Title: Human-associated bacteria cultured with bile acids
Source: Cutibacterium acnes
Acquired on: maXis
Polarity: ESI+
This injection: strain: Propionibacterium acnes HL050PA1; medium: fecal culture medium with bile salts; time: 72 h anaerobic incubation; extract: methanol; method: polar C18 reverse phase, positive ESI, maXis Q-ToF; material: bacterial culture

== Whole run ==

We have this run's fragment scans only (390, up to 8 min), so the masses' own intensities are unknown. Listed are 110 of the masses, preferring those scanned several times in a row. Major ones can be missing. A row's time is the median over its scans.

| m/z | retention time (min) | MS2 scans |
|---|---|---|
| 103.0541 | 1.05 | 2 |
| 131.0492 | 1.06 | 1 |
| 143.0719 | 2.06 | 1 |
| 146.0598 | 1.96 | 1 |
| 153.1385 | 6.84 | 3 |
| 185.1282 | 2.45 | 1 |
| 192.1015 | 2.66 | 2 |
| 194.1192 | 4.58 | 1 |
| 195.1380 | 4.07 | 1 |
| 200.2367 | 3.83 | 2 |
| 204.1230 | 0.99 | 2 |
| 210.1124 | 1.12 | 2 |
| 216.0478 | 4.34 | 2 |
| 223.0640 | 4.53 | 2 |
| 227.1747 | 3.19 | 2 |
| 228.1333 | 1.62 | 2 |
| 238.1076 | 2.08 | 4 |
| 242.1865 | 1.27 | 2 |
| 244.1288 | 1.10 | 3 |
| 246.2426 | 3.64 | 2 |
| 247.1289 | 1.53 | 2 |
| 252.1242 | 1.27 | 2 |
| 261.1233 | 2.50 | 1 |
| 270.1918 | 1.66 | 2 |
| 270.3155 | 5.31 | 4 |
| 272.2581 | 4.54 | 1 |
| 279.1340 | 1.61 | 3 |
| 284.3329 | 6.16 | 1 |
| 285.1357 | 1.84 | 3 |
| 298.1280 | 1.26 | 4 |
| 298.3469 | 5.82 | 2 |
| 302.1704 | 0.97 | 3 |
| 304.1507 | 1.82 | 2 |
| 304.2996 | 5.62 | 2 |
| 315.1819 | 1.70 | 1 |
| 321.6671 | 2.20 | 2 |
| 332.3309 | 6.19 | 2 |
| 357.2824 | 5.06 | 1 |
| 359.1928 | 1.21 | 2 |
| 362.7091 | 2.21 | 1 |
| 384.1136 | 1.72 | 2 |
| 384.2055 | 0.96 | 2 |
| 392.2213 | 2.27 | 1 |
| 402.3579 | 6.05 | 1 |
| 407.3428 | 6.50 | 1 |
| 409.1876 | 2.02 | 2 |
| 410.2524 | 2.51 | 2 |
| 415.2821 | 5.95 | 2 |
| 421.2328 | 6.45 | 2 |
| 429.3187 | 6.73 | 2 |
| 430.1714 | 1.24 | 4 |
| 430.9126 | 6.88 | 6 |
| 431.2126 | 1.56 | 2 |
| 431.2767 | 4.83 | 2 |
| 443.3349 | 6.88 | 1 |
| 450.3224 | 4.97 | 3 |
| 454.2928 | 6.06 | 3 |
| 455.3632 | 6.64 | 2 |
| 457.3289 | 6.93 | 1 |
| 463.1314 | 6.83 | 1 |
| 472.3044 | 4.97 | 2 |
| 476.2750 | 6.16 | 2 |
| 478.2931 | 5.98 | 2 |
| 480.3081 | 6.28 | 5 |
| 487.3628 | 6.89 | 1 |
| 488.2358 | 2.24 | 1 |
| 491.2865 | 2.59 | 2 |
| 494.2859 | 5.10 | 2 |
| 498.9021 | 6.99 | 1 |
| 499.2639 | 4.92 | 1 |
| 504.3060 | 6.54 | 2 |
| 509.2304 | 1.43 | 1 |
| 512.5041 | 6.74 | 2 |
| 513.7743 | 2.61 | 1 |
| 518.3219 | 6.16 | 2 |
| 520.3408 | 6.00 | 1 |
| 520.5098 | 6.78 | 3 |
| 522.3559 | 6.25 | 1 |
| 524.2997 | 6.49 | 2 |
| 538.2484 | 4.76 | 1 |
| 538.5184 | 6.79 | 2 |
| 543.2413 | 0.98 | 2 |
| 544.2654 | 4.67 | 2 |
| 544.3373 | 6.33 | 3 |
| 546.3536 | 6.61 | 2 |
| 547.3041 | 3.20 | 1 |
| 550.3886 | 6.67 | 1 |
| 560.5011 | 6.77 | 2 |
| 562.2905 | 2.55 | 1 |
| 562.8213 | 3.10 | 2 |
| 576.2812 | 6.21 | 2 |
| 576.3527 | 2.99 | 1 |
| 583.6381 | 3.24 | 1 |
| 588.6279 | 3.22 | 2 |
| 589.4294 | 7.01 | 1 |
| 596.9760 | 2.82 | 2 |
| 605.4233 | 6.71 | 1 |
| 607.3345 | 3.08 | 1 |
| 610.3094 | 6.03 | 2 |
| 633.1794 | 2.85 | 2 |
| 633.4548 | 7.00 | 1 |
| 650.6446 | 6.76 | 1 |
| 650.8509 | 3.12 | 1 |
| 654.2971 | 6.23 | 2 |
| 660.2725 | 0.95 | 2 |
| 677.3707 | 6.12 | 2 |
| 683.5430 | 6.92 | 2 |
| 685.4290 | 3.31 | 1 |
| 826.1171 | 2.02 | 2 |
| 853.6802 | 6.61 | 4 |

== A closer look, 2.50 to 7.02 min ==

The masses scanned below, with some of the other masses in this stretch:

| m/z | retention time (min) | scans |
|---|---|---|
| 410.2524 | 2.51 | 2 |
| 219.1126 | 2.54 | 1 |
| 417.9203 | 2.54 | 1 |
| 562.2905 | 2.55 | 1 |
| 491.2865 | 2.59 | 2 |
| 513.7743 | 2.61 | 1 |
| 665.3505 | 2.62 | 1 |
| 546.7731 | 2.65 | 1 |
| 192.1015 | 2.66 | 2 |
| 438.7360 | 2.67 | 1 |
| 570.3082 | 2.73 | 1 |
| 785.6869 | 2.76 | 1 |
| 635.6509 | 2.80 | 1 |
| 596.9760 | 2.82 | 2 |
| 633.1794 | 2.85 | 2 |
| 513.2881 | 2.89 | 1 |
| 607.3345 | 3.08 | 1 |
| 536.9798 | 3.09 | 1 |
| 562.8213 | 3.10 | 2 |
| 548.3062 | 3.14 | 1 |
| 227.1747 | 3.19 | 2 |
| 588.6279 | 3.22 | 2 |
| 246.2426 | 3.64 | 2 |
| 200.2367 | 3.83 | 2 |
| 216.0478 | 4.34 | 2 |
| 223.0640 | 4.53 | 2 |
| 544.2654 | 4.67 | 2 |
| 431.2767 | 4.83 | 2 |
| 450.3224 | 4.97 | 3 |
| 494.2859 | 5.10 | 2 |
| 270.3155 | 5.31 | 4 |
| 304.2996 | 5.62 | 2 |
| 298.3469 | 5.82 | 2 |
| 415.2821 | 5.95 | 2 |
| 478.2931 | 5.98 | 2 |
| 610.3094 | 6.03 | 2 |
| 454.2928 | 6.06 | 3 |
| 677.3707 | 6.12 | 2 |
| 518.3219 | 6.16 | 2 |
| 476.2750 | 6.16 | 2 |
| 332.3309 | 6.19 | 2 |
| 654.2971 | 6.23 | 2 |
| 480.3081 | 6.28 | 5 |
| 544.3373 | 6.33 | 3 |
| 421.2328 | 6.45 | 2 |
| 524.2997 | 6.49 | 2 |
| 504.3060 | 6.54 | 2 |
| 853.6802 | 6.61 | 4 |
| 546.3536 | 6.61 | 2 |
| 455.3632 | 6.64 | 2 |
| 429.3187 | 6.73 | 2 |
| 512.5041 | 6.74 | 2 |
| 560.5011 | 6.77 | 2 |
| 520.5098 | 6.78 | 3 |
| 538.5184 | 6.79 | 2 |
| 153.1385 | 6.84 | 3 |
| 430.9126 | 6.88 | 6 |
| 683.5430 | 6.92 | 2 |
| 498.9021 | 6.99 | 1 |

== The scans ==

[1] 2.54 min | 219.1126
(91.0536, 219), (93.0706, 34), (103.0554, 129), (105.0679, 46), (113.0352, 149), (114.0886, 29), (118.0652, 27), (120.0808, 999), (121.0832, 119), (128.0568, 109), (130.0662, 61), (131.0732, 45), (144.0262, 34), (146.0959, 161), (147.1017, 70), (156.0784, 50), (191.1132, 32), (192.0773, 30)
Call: Ion C12H15N2O2+, likely [M+H]+ of C12H14N2O2; structure open. Class: Carboxylic acids and derivatives. This scan alone may not settle the call.
Candidates for C12H14N2O2 [M+H]+, with the chance of each:
Cyclo(L-Phe-Ala), CC1NC(=O)C(Cc2ccccc2)NC1=O 47%
other 53%
Assigned peaks:
91.0536 C7H7+
113.0352 C4H5N2O2+
120.0808 C8H10N+ loss of C4H5NO2
146.0959 C10H12N+ loss of C2H3NO2

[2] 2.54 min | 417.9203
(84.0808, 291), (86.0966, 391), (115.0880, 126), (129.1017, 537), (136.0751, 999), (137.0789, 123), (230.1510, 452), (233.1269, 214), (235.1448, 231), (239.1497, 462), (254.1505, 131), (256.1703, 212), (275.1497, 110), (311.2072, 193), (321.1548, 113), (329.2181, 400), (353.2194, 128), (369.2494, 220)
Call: Small ions: 86.0966 C5H12N+, 84.0808 C5H10N+. Often a marker: 86.0966 (leucine or isoleucine immonium), 84.0808 (lysine or pipecolate immonium); isomers are possible. Formula: undetermined. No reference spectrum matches.

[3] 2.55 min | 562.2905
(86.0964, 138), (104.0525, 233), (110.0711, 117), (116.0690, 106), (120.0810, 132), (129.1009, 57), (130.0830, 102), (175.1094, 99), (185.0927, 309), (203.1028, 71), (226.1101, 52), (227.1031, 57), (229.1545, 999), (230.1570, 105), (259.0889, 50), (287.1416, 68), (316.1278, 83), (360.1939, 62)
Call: Ion C24H44N5O8S+, likely [M+H]+ of C24H43N5O8S; structure open. This scan alone may not settle the call.
Assigned peaks:
86.0964 C5H12N+
104.0525 C4H10NS+
110.0711 C5H8N3+
120.0810 C8H10N+
185.0927 C8H13N2O3+
203.1028 C8H15N2O4+
226.1101 C8H20NO4S+
227.1031 C10H15N2O4+
229.1545 C11H21N2O3+
316.1278 C8H22N5O6S+
360.1939 C16H30N3O4S+

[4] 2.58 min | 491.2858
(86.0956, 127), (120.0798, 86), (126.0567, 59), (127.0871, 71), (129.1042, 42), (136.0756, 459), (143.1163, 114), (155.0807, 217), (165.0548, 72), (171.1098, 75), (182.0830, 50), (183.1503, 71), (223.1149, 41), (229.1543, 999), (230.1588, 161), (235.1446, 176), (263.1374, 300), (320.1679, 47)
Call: Best ion formula, uncertain: C25H39N4O6+.
Candidates for C25H38N4O6 [M+H]+, with the chance of each:
tyrosyl-l-valyl-l-prolyl-l-leucine, CC(C)CC(NC(=O)C1CCCN1C(=O)C(NC(=O)C(N)Cc1ccc(O)cc1)C(C)C)C(=O)O 23%
CCC(C)C(NC(=O)C1CCCN1C(=O)C(Cc1ccc(O)cc1)NC(=O)C(N)C(C)C)C(=O)O (in silico) 3%
other 74%
Assigned peaks:
86.0956 C5H12N+
120.0798 C8H10N+
127.0871 C6H11N2O+
136.0756 C8H10NO+
155.0807 C7H11N2O2+
165.0548 C9H9O3+
229.1543 C11H21N2O3+
235.1446 C13H19N2O2+
263.1374 C14H19N2O3+

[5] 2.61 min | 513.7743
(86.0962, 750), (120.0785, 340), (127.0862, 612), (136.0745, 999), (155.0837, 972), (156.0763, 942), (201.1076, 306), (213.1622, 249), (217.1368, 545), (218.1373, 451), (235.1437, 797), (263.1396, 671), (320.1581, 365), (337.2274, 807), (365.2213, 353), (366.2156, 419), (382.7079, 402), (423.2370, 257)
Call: Small ions: 156.0763 C6H10N3O2+, 86.0962 C5H12N+. Often a marker: 86.0962 (leucine or isoleucine immonium); isomers are possible. Formula: undetermined. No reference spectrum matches.

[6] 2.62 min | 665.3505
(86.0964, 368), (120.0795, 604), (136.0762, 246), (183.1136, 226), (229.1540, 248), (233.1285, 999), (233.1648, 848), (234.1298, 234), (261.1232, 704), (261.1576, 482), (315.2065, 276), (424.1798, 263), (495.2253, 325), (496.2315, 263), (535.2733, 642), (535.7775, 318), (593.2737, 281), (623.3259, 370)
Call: Small ions: 136.0762 C8H10NO+, 86.0964 C5H12N+. Often a marker: 136.0762 (tyrosine immonium), 86.0964 (leucine or isoleucine immonium); isomers are possible. Formula: undetermined. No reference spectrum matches.

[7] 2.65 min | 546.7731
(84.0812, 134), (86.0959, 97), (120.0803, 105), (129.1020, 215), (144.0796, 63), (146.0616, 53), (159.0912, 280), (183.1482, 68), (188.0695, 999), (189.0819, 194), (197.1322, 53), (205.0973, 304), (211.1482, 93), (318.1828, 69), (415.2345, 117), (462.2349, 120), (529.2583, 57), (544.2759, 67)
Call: Small ions: 159.0912 C10H11N2+, 120.0803 C8H10N+, 86.0959 C5H12N+, 84.0812 C5H10N+. Often a marker: 159.0912 (tryptophan immonium); isomers are possible. Formula: undetermined. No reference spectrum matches.

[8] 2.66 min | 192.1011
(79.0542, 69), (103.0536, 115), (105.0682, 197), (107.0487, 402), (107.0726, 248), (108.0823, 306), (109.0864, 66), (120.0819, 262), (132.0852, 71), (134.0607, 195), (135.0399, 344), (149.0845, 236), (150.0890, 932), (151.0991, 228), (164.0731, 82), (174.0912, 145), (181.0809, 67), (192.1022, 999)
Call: The ion is C11H14NO2+. This scan alone may not settle the call.

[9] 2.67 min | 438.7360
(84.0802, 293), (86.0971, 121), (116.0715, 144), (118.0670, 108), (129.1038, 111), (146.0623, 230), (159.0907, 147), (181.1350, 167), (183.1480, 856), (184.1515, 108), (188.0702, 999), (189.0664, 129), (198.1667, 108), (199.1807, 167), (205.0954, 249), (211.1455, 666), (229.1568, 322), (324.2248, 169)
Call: Small ions: 159.0907 C10H11N2+, 86.0971 C5H12N+, 84.0802 C5H10N+. Often a marker: 84.0802 (lysine or pipecolate immonium); isomers are possible. Formula: undetermined. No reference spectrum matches.

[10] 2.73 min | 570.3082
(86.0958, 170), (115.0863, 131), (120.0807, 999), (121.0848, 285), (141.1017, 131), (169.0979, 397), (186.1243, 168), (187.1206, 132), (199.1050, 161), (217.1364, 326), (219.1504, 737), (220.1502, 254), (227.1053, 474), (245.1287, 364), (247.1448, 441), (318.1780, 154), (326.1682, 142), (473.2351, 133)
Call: Small ions: 120.0807 C8H10N+, 115.0863 C5H11N2O+, 86.0958 C5H12N+. Often a marker: 120.0807 (phenylalanine immonium), 86.0958 (leucine or isoleucine immonium); isomers are possible. Formula: undetermined. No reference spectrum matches.

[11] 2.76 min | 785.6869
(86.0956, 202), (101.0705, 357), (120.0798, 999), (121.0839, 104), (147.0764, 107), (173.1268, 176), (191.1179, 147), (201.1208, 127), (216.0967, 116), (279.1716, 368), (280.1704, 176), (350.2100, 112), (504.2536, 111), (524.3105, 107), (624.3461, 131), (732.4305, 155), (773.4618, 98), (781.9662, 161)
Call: Small ions: 147.0764 C5H11N2O3+, 120.0798 C8H10N+, 101.0705 C4H9N2O+, 86.0956 C5H12N+. Often a marker: 120.0798 (phenylalanine immonium), 86.0956 (leucine or isoleucine immonium); isomers are possible. Formula: undetermined. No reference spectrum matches.

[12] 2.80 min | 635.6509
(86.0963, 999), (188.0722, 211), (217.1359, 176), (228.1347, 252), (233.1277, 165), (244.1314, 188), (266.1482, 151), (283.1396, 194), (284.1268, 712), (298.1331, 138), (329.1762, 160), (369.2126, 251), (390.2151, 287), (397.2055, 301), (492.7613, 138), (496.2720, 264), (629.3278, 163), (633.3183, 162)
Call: Small ions: 86.0963 C5H12N+. Often a marker: 86.0963 (leucine or isoleucine immonium); isomers are possible. Formula: undetermined. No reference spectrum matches.

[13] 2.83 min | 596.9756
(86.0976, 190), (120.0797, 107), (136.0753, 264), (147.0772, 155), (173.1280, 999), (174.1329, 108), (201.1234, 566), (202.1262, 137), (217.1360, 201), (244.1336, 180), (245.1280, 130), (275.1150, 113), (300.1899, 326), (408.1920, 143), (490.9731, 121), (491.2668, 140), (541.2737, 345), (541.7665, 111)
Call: Small ions: 120.0797 C8H10N+. Formula: undetermined. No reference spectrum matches.

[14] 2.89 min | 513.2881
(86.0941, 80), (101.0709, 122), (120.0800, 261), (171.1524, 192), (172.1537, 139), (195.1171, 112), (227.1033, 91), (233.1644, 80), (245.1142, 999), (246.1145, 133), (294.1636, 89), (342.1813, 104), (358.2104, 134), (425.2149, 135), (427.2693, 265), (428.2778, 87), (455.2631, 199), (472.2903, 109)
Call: Small ions: 120.0800 C8H10N+, 101.0709 C4H9N2O+. Often a marker: 120.0800 (phenylalanine immonium); isomers are possible. Formula: undetermined. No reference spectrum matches.

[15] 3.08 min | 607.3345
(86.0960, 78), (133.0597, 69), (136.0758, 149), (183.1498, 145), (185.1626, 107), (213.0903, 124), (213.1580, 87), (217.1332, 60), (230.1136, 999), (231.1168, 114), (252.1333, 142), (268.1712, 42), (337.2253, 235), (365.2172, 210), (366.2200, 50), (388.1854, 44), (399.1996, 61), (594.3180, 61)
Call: Small ions: 136.0758 C8H10NO+, 86.0960 C5H12N+. Formula: undetermined. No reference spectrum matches.

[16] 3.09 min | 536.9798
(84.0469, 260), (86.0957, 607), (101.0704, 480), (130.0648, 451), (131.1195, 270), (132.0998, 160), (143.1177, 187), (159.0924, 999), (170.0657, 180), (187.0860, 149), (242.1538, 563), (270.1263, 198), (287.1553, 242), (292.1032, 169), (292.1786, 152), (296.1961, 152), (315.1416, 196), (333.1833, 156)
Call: Small ions: 130.0648 C9H8N+, 101.0704 C4H9N2O+, 86.0957 C5H12N+. Often a marker: 130.0648 (indole methylene), 86.0957 (leucine or isoleucine immonium); isomers are possible. Formula: undetermined. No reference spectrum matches.

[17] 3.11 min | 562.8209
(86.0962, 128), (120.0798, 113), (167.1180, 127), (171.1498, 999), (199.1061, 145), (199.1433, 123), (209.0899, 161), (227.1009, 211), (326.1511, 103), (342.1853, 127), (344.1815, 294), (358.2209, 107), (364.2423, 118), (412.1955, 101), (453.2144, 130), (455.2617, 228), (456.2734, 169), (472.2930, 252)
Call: Small ions: 171.1498 C9H19N2O+, 167.1180 C9H15N2O+, 120.0798 C8H10N+, 86.0962 C5H12N+. Formula: undetermined. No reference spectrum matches.

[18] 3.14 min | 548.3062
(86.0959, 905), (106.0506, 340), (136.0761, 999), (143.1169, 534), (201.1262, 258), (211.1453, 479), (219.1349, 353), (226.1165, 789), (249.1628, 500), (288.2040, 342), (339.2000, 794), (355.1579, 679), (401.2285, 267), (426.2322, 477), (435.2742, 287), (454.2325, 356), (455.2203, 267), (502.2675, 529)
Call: Small ions: 136.0761 C8H10NO+, 106.0506 C3H8NO3+, 86.0959 C5H12N+. Often a marker: 136.0761 (tyrosine immonium), 86.0959 (leucine or isoleucine immonium); isomers are possible. Formula: undetermined. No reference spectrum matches.

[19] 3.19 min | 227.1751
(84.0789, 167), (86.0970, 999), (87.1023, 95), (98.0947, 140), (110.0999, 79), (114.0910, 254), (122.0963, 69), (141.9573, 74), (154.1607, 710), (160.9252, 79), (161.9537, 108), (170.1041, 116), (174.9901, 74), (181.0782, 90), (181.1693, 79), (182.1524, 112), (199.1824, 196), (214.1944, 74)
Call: The ion is C12H23N2O2+. This scan alone may not settle the call.

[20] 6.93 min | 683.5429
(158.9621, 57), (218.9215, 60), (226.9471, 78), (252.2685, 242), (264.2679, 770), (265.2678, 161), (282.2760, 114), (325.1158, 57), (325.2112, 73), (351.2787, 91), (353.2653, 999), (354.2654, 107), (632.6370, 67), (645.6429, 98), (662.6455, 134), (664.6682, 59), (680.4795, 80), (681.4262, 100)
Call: Best ion formula, uncertain: C38H76NaO8+. The call may need more than this one scan. Much of the strong signal is not assigned to this ion.

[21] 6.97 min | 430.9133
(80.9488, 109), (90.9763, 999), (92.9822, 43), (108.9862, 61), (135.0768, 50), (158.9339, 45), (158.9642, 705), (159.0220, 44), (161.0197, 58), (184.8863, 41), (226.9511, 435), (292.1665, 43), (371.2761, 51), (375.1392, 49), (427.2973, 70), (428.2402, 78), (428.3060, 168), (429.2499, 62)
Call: Reads as salt cluster ion.

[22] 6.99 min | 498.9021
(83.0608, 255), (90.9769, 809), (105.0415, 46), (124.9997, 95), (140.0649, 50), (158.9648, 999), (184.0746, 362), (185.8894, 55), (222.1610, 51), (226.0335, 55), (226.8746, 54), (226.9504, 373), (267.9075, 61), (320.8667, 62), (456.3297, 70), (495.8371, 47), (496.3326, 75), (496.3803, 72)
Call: Reads as salt cluster ion.

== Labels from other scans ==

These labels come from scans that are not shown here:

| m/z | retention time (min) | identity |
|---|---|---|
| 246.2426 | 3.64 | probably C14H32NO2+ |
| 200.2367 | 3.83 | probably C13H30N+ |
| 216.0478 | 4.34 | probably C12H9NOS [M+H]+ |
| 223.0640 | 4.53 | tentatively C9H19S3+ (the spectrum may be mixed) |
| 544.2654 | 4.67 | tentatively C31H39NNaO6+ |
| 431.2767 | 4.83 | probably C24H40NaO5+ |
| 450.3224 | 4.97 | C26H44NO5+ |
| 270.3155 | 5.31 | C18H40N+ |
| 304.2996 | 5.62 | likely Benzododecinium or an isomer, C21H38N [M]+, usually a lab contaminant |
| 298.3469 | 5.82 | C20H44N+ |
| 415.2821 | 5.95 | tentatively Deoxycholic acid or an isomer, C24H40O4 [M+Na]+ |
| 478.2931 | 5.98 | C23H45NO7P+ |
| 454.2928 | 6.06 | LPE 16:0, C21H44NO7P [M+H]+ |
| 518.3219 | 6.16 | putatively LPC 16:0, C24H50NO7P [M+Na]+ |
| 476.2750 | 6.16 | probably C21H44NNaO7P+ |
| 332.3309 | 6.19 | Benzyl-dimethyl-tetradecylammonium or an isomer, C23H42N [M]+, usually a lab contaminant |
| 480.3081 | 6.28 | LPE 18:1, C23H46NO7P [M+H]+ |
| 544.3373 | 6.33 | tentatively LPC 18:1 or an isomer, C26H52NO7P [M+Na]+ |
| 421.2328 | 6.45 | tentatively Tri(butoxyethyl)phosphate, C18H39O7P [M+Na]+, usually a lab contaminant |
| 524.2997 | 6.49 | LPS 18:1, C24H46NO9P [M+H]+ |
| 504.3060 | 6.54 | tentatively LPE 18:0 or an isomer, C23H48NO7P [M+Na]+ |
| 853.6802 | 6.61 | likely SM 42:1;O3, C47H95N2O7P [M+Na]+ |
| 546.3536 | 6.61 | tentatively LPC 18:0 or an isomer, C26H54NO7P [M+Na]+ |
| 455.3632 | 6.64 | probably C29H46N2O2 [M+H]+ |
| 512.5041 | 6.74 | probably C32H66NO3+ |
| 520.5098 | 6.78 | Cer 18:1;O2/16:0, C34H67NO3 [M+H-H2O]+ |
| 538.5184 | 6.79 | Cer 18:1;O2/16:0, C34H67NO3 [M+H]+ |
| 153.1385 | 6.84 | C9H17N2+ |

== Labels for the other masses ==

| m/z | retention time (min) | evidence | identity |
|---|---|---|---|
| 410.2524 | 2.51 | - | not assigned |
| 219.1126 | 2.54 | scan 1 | probably C12H14N2O2 [M+H]+ |
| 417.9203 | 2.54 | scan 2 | not assigned |
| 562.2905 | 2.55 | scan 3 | probably C24H43N5O8S [M+H]+ |
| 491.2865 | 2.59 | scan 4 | tentatively C25H39N4O6+ |
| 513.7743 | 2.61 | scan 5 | not assigned |
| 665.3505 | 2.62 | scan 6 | not assigned |
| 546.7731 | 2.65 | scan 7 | not assigned |
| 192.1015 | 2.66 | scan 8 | probably C11H14NO2+ |
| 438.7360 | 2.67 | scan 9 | not assigned |
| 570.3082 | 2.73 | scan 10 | not assigned |
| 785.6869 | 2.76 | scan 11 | not assigned |
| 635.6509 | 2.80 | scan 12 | not assigned |
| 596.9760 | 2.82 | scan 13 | not assigned |
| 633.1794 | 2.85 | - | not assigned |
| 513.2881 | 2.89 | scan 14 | not assigned |
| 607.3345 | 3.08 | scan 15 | not assigned |
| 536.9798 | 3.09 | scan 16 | not assigned |
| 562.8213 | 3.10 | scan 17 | not assigned |
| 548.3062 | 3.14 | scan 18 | not assigned |
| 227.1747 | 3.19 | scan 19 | probably C12H23N2O2+ |
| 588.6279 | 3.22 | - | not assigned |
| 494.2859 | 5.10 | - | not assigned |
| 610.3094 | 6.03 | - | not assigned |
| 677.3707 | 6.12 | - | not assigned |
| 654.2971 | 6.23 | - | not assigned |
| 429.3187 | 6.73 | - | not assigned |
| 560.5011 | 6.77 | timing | probably [M+Na]+ of the molecule that gives 538.5184 (Cer 18:1;O2/16:0) |
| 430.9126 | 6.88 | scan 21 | probably a salt cluster ion |
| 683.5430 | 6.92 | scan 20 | tentatively C38H76NaO8+ (the spectrum may be mixed) |
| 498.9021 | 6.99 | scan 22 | probably a salt cluster ion |

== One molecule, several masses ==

- At 6.79 min, 2 masses probably come from one molecule, Cer 18:1;O2/16:0 (C34H67NO3): 538.5184 [M+H]+ and 560.5011 [M+Na]+.